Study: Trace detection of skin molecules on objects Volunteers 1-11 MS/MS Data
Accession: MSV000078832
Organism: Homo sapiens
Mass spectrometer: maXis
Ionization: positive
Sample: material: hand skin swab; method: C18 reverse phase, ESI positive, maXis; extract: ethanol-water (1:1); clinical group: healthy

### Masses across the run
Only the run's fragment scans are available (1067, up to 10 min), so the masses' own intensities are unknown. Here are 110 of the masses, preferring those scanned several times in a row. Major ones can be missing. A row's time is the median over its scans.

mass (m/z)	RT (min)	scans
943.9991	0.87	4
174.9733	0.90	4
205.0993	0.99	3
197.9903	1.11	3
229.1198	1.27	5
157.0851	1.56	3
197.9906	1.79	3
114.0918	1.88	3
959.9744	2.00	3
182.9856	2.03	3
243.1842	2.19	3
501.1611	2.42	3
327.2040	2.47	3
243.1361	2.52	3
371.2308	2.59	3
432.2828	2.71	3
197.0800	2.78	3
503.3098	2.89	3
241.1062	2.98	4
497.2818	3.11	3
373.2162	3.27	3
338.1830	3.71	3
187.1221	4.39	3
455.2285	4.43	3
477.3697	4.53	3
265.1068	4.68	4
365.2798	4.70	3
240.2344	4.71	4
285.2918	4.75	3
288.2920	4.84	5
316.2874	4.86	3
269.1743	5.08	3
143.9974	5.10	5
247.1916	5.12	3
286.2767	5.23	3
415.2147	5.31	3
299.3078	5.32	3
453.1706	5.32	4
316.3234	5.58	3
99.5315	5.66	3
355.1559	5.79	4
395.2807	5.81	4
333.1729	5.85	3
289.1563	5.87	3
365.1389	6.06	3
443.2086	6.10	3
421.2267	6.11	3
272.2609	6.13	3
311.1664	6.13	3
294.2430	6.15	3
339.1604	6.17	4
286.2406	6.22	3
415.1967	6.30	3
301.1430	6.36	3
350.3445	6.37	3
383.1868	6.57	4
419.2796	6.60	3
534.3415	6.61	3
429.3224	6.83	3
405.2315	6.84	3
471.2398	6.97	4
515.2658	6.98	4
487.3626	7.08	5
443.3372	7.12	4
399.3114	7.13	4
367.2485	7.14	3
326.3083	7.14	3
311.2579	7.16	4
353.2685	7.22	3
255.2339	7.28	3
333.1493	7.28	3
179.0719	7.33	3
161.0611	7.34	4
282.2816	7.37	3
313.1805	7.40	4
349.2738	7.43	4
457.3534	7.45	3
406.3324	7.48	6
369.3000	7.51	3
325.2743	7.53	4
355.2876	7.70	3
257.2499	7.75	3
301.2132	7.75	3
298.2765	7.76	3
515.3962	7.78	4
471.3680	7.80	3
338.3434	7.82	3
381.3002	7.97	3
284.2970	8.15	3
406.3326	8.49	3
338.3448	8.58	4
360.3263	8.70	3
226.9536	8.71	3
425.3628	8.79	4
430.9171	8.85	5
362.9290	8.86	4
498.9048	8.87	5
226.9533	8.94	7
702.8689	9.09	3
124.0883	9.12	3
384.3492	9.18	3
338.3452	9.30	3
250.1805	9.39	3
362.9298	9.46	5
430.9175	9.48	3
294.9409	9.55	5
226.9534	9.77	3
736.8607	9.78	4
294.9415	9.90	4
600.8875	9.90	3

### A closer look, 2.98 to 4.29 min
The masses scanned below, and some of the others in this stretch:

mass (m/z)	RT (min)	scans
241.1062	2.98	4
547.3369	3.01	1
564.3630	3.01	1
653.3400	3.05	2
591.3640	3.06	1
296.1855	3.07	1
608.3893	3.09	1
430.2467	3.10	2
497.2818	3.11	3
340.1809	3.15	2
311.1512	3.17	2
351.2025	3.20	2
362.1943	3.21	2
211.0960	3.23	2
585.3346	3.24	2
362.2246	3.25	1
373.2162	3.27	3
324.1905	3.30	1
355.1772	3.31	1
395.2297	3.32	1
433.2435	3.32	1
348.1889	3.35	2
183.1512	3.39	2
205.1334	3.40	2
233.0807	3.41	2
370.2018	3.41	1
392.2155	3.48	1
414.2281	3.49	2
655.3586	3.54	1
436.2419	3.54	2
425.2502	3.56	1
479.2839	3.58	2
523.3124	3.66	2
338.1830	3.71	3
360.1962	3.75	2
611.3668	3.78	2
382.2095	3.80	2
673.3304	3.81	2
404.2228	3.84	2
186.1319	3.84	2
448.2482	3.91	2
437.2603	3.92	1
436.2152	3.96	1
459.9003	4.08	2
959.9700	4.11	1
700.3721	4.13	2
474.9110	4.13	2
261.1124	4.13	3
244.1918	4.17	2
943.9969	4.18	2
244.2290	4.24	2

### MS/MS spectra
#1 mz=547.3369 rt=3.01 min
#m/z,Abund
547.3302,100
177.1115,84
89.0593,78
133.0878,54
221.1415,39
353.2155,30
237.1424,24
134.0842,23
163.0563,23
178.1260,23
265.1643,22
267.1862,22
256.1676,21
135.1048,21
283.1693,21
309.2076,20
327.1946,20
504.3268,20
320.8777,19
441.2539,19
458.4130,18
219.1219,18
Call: Ion formula probably C24H51O13+. This scan alone may not settle the call. Much of the strong signal is not assigned to this ion.

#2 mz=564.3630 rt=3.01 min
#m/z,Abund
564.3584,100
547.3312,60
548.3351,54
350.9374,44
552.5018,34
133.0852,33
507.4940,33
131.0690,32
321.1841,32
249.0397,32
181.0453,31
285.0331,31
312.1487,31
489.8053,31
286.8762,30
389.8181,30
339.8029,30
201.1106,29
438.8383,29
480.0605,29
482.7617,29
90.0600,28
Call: Ion formula probably C24H54NO13+. This scan alone may not settle the call. Much of the strong signal is not assigned to this ion.

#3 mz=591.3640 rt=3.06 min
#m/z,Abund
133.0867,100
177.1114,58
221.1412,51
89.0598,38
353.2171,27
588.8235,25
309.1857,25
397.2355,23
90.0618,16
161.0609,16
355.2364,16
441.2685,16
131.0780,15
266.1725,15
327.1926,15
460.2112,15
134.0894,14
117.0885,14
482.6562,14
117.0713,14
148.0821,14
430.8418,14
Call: [M+H]+ of C26H54O14, probably HO-PEG13-OH, OCCOCCOCCOCCOCCOCCOCCOCCOCCOCCOCCOCCOCCO.

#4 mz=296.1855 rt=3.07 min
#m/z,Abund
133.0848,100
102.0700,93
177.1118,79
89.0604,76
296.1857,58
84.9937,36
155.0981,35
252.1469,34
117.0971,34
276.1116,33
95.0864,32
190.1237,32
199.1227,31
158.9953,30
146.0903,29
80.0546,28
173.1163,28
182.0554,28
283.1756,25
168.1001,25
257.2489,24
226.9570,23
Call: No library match. No confident formula. Small ions: 95.0864 C7H11+, 89.0604 C4H9O2+.

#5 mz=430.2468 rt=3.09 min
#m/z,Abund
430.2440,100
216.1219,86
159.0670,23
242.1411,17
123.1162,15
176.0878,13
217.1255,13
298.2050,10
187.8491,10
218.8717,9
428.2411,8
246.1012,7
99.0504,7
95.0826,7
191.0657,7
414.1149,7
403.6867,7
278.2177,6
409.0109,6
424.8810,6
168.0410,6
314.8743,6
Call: [M+H]+ of C21H35NO8, probably COC(=O)CCC(=O)OCCN1C(C)(C)CC(OC(=O)CCC(=O)OC)CC1(C)C. This scan alone may not settle the call.
Peak assignments: 430.2440 C21H36NO8+ (precursor); 216.1219 C10H18NO4+; 159.0670 C10H9NO+•; 123.1162 C9H15+
Possible structures for C21H35NO8 [M+H]+ (probability): COC(=O)CCC(=O)OCCN1C(C)(C)CC(OC(=O)CCC(=O)OC)CC1(C)C (0.70); something else (0.30)

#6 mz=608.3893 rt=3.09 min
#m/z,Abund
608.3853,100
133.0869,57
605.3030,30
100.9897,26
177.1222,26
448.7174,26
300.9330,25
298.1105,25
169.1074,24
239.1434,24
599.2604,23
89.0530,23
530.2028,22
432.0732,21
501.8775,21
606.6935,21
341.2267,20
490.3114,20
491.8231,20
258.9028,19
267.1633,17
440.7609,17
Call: Comes out with scan 3, and together they fit one molecule, C26H54O14, as [M+H]+ there and [M+NH4]+ here. The ion is then C26H58NO14+.

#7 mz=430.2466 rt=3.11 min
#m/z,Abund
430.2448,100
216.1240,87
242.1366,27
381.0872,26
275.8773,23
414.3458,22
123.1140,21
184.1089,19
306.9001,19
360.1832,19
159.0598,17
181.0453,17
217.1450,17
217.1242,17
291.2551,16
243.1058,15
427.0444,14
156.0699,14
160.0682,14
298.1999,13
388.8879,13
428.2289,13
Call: Ion formula probably C21H36NO8+. This scan alone may not settle the call.

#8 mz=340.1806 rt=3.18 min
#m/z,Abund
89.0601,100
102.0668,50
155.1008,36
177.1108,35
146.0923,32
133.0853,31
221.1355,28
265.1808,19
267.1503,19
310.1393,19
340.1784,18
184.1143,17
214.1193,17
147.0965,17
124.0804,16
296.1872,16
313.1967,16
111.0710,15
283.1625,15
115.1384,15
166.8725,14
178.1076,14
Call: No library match. No confident formula. Neutral losses: CO2 to 296.1872. Small ions: 89.0601 C4H9O2+.

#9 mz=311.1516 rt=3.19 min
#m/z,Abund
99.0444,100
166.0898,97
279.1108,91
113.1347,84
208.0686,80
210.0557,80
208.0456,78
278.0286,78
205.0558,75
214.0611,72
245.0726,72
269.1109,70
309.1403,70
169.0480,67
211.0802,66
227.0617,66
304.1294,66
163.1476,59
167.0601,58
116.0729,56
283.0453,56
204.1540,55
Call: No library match. No confident formula. Small ions: 163.1476 C12H19+, 99.0444 C5H7O2+.

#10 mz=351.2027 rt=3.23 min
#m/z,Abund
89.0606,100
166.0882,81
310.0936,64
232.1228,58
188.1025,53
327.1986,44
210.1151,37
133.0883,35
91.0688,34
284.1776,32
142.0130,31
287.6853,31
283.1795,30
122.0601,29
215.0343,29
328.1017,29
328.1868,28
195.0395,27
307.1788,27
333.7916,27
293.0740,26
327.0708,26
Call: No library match. No confident formula. Small ions: 142.0130 C5H4NO4+, 89.0606 C4H9O2+.

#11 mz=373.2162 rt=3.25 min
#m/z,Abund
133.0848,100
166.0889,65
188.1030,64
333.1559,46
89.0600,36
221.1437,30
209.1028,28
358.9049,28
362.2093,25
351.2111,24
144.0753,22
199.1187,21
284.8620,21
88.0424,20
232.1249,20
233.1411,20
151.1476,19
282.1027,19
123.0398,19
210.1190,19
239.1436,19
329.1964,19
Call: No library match. No confident formula. Small ions: 151.1476 C11H19+, 89.0600 C4H9O2+.

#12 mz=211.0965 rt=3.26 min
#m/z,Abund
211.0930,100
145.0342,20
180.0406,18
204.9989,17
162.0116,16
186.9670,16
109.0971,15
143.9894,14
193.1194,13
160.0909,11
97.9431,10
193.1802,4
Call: Composition C9H16NaO4+; not identified further. Another ion of the same compound would help confirm this.

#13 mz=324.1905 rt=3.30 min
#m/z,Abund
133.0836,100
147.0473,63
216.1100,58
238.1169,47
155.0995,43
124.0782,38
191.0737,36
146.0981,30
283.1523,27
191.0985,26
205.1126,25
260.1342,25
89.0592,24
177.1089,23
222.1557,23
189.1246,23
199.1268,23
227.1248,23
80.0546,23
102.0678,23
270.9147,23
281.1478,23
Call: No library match. No confident formula. Small ions: 89.0592 C4H9O2+.

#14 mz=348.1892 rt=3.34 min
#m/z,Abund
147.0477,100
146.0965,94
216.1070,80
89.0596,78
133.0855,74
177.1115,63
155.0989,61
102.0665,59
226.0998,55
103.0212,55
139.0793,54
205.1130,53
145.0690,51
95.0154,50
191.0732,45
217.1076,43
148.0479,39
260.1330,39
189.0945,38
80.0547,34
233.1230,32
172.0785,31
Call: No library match. No confident formula. Small ions: 146.0965 C10H12N+, 89.0596 C4H9O2+.

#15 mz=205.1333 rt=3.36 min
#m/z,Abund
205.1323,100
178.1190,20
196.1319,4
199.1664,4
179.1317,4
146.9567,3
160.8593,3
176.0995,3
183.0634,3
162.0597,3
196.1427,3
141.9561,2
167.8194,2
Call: Ion formula probably C10H18N2NaO+. This scan alone may not settle the call.

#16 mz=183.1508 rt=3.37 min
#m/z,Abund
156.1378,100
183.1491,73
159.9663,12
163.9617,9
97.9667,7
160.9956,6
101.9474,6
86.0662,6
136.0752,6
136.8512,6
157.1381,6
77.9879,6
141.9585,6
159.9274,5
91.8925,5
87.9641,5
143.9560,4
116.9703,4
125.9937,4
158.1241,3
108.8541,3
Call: Likely formula C10H18N2O ([M+H]+, ion C10H19N2O+). This scan alone may not settle the call.
Peak assignments: 183.1491 C10H19N2O+ (precursor); 156.1378 C9H18NO+ (loss of HCN)

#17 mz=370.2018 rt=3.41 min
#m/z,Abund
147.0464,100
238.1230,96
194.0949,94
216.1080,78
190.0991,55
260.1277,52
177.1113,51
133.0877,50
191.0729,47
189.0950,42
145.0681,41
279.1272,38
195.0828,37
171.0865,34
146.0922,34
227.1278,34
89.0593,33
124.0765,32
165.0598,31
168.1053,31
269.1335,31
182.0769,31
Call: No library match. No confident formula. Small ions: 171.0865 C6H11N4O2+, 124.0765 C7H10NO+, 89.0593 C4H9O2+.

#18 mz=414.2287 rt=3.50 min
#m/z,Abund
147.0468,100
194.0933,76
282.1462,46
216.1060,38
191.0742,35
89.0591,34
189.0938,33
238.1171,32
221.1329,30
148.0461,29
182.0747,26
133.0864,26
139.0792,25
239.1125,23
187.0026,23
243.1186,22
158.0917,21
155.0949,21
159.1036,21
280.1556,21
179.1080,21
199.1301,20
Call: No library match. No confident formula. Small ions: 158.0917 C6H12N3O2+, 133.0864 C6H13O3+, 89.0591 C4H9O2+.

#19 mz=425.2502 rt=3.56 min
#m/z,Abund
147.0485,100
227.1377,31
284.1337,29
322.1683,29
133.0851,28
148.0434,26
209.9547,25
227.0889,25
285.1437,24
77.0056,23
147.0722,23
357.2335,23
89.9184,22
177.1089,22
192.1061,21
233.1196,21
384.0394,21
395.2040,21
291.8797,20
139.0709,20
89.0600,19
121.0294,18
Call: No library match. No confident formula. Small ions: 89.0600 C4H9O2+.

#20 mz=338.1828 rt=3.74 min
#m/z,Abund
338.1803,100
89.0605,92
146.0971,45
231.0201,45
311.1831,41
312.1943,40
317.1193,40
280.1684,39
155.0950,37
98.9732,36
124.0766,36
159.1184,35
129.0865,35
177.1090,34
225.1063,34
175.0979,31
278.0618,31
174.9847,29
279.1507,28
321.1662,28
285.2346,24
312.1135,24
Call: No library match. No confident formula. Small ions: 146.0971 C10H12N+, 124.0766 C7H10NO+, 89.0605 C4H9O2+.

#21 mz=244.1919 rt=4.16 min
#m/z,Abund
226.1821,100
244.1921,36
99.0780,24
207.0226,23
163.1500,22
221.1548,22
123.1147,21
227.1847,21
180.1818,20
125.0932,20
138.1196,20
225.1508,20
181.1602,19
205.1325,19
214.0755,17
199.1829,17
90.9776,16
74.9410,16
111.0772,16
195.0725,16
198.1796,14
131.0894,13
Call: Ion formula probably C13H26NO3+. Much of the strong signal is not assigned to this ion.

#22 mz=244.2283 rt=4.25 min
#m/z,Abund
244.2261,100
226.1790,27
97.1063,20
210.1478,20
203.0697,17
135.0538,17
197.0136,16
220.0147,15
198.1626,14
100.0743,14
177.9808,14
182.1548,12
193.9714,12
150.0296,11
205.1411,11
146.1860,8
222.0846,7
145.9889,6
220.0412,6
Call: Ion formula probably C14H30NO2+. This scan alone may not settle the call.

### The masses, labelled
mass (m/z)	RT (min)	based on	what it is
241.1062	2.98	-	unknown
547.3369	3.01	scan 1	tentatively C24H51O13+ (the spectrum may be mixed)
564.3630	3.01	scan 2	tentatively C24H54NO13+ (the spectrum may be mixed), in a PEG-type series, so probably a contaminant
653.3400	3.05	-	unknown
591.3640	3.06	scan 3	likely HO-PEG13-OH, C26H54O14 [M+H]+, usually a lab contaminant
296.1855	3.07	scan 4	unknown
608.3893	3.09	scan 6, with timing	probably [M+NH4]+ of the molecule that gives 591.3640 (likely HO-PEG13-OH), usually a lab contaminant
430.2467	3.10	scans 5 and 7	likely COC(=O)CCC(=O)OCCN1C(C)(C)CC(OC(=O)CCC(=O)OC)CC1(C)C, C21H35NO8 [M+H]+, usually a lab contaminant
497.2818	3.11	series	likely a PEG-type polymer or detergent, one of a series 44.026 Da apart in neutral mass
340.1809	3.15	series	likely a PEG-type polymer or detergent, one of a series 44.026 Da apart in neutral mass
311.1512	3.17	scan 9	unknown
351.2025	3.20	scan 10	unknown
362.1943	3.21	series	likely a PEG-type polymer or detergent, one of a series 44.026 Da apart in neutral mass
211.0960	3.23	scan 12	probably C9H16NaO4+
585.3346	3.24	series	likely a PEG-type polymer or detergent, one of a series 44.026 Da apart in neutral mass
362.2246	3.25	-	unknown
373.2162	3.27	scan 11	unknown
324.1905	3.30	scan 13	unknown
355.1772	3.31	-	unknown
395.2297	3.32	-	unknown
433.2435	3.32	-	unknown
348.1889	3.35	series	likely a PEG-type polymer or detergent, one of a series 44.026 Da apart in neutral mass
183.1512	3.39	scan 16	probably C10H18N2O [M+H]+
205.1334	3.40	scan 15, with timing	probably [M+Na]+ of the molecule that gives 183.1512 (C10H18N2O)
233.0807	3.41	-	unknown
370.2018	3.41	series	likely a PEG-type polymer or detergent, one of a series 44.026 Da apart in neutral mass
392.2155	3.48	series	likely a PEG-type polymer or detergent, one of a series 44.026 Da apart in neutral mass
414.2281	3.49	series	likely a PEG-type polymer or detergent, one of a series 44.026 Da apart in neutral mass
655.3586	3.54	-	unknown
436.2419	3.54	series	likely a PEG-type polymer or detergent, one of a series 44.026 Da apart in neutral mass
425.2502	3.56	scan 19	unknown
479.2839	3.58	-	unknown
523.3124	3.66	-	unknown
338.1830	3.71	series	likely a PEG-type polymer or detergent, one of a series 44.026 Da apart in neutral mass
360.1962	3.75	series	likely a PEG-type polymer or detergent, one of a series 44.026 Da apart in neutral mass
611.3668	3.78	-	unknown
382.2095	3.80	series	likely a PEG-type polymer or detergent, one of a series 44.026 Da apart in neutral mass
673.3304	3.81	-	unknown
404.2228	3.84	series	likely a PEG-type polymer or detergent, one of a series 44.026 Da apart in neutral mass
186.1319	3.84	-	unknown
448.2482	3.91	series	likely a PEG-type polymer or detergent, one of a series 44.026 Da apart in neutral mass
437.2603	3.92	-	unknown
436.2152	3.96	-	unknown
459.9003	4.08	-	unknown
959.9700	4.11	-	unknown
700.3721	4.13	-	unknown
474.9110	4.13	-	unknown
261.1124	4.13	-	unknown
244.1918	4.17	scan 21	tentatively C13H26NO3+ (the spectrum may be mixed)
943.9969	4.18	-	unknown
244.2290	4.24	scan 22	tentatively C14H30NO2+

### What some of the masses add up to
- At 3.06 min, 2 masses probably come from one molecule, likely HO-PEG13-OH (C26H54O14), usually a lab contaminant: 591.3640 [M+H]+ and 608.3893 [M+NH4]+.
- At 3.39 min, 2 masses probably come from one molecule, C10H18N2O: 183.1512 [M+H]+ and 205.1334 [M+Na]+.